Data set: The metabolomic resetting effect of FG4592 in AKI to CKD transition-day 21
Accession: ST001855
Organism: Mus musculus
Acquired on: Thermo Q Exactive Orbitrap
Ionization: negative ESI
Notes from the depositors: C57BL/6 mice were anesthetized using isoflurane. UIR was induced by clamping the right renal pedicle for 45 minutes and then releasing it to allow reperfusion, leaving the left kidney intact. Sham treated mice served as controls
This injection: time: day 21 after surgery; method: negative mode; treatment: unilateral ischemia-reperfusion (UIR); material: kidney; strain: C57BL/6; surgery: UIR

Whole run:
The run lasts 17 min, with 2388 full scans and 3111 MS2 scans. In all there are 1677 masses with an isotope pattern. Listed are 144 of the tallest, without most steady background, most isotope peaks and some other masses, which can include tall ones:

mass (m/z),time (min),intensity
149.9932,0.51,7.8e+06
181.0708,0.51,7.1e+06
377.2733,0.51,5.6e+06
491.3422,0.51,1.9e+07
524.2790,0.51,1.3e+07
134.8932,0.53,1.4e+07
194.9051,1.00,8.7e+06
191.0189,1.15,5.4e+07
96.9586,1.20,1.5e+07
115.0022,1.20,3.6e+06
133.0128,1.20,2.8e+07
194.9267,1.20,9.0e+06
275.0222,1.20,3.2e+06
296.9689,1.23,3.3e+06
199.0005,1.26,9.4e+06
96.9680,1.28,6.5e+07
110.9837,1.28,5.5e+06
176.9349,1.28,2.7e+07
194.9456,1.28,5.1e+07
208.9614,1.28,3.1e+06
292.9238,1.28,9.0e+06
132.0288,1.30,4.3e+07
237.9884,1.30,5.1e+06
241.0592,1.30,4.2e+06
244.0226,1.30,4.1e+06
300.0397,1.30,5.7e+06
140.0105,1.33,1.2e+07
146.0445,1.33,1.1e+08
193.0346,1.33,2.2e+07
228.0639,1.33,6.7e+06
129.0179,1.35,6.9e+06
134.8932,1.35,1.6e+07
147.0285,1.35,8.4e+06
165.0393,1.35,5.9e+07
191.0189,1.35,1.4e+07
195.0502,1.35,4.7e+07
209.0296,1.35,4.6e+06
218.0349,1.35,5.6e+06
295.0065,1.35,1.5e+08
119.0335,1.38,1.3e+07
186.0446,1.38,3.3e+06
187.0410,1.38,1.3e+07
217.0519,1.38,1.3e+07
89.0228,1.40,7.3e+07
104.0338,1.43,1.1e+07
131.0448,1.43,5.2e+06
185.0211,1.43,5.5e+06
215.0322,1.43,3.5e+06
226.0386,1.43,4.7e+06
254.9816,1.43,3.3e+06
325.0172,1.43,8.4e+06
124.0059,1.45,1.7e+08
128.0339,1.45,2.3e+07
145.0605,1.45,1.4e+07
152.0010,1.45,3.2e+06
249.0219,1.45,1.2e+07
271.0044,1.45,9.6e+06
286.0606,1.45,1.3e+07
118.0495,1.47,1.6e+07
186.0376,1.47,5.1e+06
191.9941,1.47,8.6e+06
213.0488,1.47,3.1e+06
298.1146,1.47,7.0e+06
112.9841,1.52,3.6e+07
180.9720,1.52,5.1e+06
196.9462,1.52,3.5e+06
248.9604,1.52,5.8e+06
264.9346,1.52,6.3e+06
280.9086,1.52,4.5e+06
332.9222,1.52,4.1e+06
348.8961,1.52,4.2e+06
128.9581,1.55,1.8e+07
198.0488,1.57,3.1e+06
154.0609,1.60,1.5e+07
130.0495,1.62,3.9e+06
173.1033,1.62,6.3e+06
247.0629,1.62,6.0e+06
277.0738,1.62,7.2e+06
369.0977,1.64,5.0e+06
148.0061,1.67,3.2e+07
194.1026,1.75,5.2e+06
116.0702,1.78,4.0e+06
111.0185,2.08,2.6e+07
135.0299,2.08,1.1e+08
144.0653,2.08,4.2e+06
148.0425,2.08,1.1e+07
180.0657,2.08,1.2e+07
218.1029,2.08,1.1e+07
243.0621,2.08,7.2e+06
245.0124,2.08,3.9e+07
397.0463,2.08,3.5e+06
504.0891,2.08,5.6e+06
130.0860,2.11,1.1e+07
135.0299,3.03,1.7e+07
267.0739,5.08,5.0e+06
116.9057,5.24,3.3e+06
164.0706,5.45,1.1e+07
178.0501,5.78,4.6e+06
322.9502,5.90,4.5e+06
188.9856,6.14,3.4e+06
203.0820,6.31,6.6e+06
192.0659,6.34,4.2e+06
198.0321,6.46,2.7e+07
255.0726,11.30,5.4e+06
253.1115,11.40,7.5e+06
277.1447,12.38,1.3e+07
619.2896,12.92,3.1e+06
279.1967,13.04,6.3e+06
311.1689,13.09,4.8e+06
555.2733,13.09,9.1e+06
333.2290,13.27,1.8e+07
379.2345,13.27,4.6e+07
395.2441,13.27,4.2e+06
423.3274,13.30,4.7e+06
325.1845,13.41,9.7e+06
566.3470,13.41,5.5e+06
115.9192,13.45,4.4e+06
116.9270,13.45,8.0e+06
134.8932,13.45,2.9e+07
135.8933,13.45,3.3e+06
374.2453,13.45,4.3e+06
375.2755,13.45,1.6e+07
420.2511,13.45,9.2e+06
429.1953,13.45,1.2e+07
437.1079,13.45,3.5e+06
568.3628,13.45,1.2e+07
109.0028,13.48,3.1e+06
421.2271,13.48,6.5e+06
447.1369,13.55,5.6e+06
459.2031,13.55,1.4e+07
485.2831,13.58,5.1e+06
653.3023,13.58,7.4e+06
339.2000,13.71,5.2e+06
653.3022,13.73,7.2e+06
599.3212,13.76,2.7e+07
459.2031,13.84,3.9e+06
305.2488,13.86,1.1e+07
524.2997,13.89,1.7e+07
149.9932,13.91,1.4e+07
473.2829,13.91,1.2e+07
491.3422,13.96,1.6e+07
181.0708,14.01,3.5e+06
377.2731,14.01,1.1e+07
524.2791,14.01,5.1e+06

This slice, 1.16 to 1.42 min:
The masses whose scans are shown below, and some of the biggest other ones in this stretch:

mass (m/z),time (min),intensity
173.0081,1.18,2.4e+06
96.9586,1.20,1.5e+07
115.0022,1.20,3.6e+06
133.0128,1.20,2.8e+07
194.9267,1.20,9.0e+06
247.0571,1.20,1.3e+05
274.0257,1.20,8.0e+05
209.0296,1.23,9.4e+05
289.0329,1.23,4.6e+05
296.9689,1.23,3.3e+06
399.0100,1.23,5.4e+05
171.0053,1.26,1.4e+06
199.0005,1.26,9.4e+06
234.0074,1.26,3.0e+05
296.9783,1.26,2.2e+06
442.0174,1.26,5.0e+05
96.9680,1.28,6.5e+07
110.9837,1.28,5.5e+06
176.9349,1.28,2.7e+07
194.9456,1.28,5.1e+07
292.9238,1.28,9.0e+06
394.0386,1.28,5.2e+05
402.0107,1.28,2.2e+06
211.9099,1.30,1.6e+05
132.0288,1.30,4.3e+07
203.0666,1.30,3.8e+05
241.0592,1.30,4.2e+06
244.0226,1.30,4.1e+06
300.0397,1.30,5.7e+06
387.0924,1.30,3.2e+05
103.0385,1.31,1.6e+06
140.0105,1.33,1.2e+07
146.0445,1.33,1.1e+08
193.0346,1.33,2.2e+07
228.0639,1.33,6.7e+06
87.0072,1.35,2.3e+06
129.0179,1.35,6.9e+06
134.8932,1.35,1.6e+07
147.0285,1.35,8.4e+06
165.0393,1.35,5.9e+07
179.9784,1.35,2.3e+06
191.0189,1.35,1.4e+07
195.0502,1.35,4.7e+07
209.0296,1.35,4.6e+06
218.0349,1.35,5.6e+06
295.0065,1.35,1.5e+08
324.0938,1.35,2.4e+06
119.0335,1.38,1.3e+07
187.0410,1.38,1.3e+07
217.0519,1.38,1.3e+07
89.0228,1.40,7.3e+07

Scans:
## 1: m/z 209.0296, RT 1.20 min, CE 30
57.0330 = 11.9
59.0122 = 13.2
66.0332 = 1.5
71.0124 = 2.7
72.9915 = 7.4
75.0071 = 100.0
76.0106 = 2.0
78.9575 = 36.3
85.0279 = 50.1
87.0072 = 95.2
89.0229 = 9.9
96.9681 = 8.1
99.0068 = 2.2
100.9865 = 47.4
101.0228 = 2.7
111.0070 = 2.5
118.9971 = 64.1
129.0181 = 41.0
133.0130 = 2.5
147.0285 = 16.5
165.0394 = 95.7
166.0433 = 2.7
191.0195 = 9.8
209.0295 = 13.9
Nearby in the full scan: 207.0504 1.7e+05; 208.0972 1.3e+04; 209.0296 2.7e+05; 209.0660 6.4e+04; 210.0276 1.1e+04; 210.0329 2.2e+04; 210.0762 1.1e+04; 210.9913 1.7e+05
Assigned ions: 165.0394 C5H9O6-, 75.0071 C2H3O3-. The ion is C6H9O8-.

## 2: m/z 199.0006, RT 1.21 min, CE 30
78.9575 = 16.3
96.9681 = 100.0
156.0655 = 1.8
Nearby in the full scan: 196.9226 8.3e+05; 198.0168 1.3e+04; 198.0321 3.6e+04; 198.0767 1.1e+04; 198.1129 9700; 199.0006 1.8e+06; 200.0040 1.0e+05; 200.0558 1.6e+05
Assigned ions: 96.9681 H2O4P-, 78.9575 O3P-. Ion C4H8O7P-, likely [M-H]- of C4H9O7P; structure open.
Candidates for C4H9O7P [M-H]-, with the chance of each:
- Erythrose 4-phosphate, O=CC(O)C(O)COP(=O)(O)O (0.17)
- phosphono 2,4-dihydroxybutanoate, O=C(OP(=O)(O)O)C(O)CCO (0.10)
- other (0.73)

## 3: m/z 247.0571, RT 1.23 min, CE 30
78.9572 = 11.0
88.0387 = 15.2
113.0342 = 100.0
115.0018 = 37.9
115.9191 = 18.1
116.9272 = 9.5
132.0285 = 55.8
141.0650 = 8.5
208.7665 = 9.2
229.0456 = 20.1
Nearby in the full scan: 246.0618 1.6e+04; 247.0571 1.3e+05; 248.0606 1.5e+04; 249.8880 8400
Peaks explained: 229.0456 C8H9N2O6-, 132.0285 C4H6NO4-, 115.0018 C4H3O4-, 113.0342 C4H5N2O2-. [M-H]- of C8H12N2O7; probably Aspartyl-Aspartate, NC(CC(=O)O)C(=O)NC(CC(=O)O)C(=O)O or a near isomer. Likely class: Carboxylic acids and derivatives.

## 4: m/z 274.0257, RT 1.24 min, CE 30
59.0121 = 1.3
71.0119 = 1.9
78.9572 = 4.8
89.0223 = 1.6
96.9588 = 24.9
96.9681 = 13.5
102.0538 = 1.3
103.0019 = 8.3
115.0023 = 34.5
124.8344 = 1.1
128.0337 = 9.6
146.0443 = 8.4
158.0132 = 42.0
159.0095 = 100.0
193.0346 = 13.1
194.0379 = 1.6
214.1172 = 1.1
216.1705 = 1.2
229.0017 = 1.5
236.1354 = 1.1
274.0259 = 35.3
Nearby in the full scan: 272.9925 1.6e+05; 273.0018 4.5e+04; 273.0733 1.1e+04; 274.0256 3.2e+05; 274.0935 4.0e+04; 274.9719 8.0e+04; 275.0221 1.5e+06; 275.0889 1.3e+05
Not annotated.

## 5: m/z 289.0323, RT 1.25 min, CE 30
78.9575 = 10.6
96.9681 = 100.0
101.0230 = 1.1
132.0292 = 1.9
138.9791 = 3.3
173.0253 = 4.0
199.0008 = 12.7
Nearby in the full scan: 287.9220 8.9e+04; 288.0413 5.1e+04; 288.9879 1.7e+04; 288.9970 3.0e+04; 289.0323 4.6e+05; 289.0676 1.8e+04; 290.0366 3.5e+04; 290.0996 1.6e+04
Fragments: 199.0008 C4H8O7P-, 96.9681 H2O4P-, 78.9575 O3P-. The ion is C7H14O10P-. Likely class: Organooxygen compounds.

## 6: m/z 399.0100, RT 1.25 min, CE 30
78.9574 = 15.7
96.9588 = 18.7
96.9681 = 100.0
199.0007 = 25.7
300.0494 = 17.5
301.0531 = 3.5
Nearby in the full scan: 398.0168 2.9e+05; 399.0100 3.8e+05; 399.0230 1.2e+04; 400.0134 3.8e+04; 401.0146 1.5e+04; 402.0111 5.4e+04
Assigned ions: 199.0007 C4H8O7P-, 96.9681 H2O4P-, 78.9574 O3P-. The ion is C8H17O14P2-.

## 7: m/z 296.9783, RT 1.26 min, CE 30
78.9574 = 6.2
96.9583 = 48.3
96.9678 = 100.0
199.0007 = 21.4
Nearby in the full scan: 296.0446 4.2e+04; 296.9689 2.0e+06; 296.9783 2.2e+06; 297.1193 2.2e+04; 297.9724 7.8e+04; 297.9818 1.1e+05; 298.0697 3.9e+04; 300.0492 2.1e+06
Fragments: 199.0007 C4H8O7P-, 96.9678 H2O4P-, 78.9574 O3P-. The ion is C4H11O11P2-.

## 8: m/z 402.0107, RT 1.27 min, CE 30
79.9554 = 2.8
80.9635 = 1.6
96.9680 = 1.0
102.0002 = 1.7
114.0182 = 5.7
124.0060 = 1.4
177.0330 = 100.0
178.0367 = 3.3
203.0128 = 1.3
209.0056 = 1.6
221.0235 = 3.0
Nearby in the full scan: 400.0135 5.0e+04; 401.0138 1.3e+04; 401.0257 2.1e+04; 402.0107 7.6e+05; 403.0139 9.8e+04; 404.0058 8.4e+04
Fragments with one fitting formula: 114.0182 C4H4NO3-.

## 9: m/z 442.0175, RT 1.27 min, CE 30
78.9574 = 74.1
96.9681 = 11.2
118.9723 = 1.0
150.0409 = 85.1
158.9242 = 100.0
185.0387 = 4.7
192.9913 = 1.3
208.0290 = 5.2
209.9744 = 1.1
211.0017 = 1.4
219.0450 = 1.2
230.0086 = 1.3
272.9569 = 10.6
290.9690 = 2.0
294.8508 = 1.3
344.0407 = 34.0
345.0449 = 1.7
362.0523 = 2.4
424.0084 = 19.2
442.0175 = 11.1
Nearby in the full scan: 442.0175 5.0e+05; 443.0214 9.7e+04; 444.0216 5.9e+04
Assigned product ions: 150.0409 C5H4N5O-, 96.9681 H2O4P-, 78.9574 O3P-. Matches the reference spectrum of Guanosine diphosphate. Formula C10H15N5O11P2, ion [M-H]-, structure C(OP(=O)(O)OP(=O)(O)O)C1OC(n2cnc3c(=O)nc(N)[nH]c32)C(O)C1O. Stereochemistry is not determined. Class: Nucleosides, nucleotides, and analogues / Purine nucleotides.

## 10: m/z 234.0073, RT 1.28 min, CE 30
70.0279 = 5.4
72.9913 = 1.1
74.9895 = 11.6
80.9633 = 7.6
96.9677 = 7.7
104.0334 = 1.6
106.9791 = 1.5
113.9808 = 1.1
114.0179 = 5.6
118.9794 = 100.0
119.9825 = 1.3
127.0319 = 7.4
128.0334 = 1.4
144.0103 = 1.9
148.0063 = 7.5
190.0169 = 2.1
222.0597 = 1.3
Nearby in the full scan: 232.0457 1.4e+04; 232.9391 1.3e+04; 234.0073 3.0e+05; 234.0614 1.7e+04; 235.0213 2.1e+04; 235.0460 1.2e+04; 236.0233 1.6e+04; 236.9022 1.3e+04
Fragment formulas: 148.0063 C4H6NO3S-, 118.9794 C3H3O3S-, 80.9633 HO3S-, 74.9895 C2H3OS-. Best ion formula, uncertain: C7H8NO6S-.

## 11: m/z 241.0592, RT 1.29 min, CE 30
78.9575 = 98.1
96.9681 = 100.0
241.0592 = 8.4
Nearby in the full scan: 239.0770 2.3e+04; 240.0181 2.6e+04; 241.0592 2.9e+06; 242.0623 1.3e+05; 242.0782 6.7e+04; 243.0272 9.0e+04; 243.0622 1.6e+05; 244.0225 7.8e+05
Peaks explained: 96.9681 H2O4P-, 78.9575 O3P-. Ion C6H14N2O6P-, likely [M-H]- of C6H15N2O6P; structure open.
Candidates for C6H15N2O6P [M-H]-, with the chance of each:
- NCCCNC(COP(=O)(O)O)C(=O)O (in silico) (0.06)
- 5-phosphonooxy-lysine, NCC(CCC(N)C(=O)O)OP(=O)(O)O (0.05)
- other (0.89)

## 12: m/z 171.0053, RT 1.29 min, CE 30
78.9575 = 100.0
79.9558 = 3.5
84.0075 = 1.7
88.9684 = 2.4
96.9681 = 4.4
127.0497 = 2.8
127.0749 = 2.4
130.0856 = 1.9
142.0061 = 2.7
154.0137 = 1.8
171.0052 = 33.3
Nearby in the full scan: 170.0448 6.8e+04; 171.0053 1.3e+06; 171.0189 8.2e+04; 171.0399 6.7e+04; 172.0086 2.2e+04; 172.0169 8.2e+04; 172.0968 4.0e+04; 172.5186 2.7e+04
Fragment formulas: 96.9681 H2O4P-, 78.9575 O3P-. [M-H]- of C3H9O6P; best candidate, uncertain: Glycerol 3-phosphate, O=P(O)(O)OCC(O)CO.
Candidates for C3H9O6P [M-H]-, with the chance of each:
- Glycerol 3-phosphate, O=P(O)(O)OCC(O)CO (0.53)
- Glycerol 2-phosphate, O=P(O)(O)OC(CO)CO (0.23)
- other (0.24)

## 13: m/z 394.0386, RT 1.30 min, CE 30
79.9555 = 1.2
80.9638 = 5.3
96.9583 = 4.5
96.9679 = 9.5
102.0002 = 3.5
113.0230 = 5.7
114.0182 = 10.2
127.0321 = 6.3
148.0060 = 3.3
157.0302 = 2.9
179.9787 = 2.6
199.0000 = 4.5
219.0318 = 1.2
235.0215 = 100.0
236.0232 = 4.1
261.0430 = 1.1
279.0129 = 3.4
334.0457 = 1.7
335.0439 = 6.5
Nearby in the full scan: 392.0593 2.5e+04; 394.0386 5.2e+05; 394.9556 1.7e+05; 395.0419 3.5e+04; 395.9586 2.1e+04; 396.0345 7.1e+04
Fragments with one fitting formula: 114.0182 C4H4NO3-, 113.0230 C5H5O3-.

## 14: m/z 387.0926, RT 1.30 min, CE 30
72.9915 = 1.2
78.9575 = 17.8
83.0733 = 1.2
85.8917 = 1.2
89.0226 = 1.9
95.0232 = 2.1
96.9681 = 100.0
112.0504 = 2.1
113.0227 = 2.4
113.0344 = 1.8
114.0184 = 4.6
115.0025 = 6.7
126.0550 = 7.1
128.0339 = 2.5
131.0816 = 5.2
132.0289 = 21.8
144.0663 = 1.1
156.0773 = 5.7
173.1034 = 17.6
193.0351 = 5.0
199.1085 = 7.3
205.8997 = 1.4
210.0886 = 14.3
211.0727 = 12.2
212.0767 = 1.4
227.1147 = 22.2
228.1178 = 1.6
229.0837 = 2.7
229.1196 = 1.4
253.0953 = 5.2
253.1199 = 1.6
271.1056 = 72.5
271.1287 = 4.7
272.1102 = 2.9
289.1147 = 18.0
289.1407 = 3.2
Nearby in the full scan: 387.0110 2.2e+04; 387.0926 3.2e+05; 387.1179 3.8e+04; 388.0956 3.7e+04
Losses from the precursor: H3PO4 to 289.1147. Fragments with one fitting formula: 115.0025 C4H3O4-.

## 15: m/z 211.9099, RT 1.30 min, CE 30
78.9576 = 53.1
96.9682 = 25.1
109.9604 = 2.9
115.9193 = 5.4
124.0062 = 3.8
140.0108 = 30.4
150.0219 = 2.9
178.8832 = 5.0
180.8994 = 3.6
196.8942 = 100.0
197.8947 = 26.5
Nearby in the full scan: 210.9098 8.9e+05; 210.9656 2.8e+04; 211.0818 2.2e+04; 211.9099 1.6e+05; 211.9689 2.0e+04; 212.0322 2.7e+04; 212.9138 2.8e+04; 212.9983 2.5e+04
Likely inorganic or metal-containing ion.

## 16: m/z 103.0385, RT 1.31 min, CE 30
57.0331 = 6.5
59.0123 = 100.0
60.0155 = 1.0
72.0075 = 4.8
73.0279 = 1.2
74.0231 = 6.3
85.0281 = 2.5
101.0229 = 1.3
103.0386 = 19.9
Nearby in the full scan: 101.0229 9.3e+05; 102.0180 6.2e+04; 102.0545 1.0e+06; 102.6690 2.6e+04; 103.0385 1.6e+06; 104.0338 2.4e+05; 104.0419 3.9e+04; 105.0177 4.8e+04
Assigned product ions: 59.0123 C2H3O2-, 57.0331 C3H5O-. The ion is C4H7O3-.

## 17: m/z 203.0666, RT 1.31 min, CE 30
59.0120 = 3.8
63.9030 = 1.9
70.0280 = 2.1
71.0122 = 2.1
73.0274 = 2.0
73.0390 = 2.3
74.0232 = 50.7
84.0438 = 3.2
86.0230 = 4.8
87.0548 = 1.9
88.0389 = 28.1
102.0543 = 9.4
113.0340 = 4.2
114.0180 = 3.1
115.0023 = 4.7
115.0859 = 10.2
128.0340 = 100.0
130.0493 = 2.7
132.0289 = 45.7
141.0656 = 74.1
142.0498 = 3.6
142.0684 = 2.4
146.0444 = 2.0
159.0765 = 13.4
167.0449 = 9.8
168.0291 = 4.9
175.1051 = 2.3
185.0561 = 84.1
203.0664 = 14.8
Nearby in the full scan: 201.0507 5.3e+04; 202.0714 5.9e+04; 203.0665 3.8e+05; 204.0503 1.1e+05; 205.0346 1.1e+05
Assigned product ions: 185.0561 C7H9N2O4-, 128.0340 C5H6NO3-. [M-H]- of C7H12N2O5; probably glycyl-glutamate, NCC(=O)NC(CCC(=O)O)C(=O)O or a near isomer. Likely class: Carboxylic acids and derivatives.

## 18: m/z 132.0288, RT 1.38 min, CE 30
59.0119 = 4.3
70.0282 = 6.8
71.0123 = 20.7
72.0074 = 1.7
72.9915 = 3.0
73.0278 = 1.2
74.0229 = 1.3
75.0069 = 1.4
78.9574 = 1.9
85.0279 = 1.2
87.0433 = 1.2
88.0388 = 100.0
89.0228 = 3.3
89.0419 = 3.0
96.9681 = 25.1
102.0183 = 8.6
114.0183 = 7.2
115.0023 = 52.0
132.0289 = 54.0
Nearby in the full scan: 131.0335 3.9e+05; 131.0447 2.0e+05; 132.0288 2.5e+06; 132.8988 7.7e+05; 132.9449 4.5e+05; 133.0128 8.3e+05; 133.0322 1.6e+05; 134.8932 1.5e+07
Fragments: 115.0023 C4H3O4-, 102.0183 C3H4NO3-, 88.0388 C3H6NO2-, 71.0123 C3H3O2-. The ion is C4H6NO4-. Likely class: Carboxylic acids and derivatives.

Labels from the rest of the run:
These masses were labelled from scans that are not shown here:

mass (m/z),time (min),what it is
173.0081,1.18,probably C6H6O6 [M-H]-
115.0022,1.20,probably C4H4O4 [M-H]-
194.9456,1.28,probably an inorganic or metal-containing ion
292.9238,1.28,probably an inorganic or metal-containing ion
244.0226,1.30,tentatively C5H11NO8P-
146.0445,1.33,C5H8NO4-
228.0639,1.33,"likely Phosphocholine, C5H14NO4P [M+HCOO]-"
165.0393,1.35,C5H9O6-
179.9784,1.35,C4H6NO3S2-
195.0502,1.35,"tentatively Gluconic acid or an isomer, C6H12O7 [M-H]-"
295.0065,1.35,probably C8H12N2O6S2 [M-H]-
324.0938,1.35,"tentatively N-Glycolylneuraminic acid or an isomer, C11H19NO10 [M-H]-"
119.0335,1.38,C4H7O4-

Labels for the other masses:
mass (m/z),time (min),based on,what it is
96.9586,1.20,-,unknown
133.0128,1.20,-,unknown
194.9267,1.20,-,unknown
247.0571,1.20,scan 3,"likely Aspartyl-Aspartate or an isomer, C8H12N2O7 [M-H]-"
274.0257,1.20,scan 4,unknown
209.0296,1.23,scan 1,C6H9O8-
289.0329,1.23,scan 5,C7H14O10P-
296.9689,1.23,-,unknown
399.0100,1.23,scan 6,C8H17O14P2-
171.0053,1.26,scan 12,"tentatively Glycerol 3-phosphate, C3H9O6P [M-H]-"
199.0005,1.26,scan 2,probably C4H9O7P [M-H]-
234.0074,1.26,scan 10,tentatively C7H8NO6S-
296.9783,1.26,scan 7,C4H11O11P2-
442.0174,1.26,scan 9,"putatively Guanosine diphosphate, C10H15N5O11P2 [M-H]-"
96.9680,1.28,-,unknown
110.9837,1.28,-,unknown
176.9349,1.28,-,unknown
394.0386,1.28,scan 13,unknown
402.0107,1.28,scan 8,unknown
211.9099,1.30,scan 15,probably an inorganic or metal-containing ion
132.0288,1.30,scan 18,C4H6NO4-
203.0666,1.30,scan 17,"likely glycyl-glutamate or an isomer, C7H12N2O5 [M-H]-"
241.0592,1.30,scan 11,probably C6H15N2O6P [M-H]-
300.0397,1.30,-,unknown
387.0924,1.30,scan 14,unknown
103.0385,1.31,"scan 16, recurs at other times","C4H7O3- (perhaps background, or a peak's tail)"
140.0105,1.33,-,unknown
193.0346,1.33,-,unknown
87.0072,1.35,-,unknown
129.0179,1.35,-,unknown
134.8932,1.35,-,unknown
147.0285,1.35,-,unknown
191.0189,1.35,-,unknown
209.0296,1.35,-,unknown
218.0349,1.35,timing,probably [M+Cl]- of the molecule that gives 228.0639 (likely Phosphocholine)
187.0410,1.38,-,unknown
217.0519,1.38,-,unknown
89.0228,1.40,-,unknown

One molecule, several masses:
- At 1.33 min, 2 masses probably come from one molecule, likely Phosphocholine (C5H14NO4P): 228.0639 [M+HCOO]- and 218.0349 [M+Cl]-.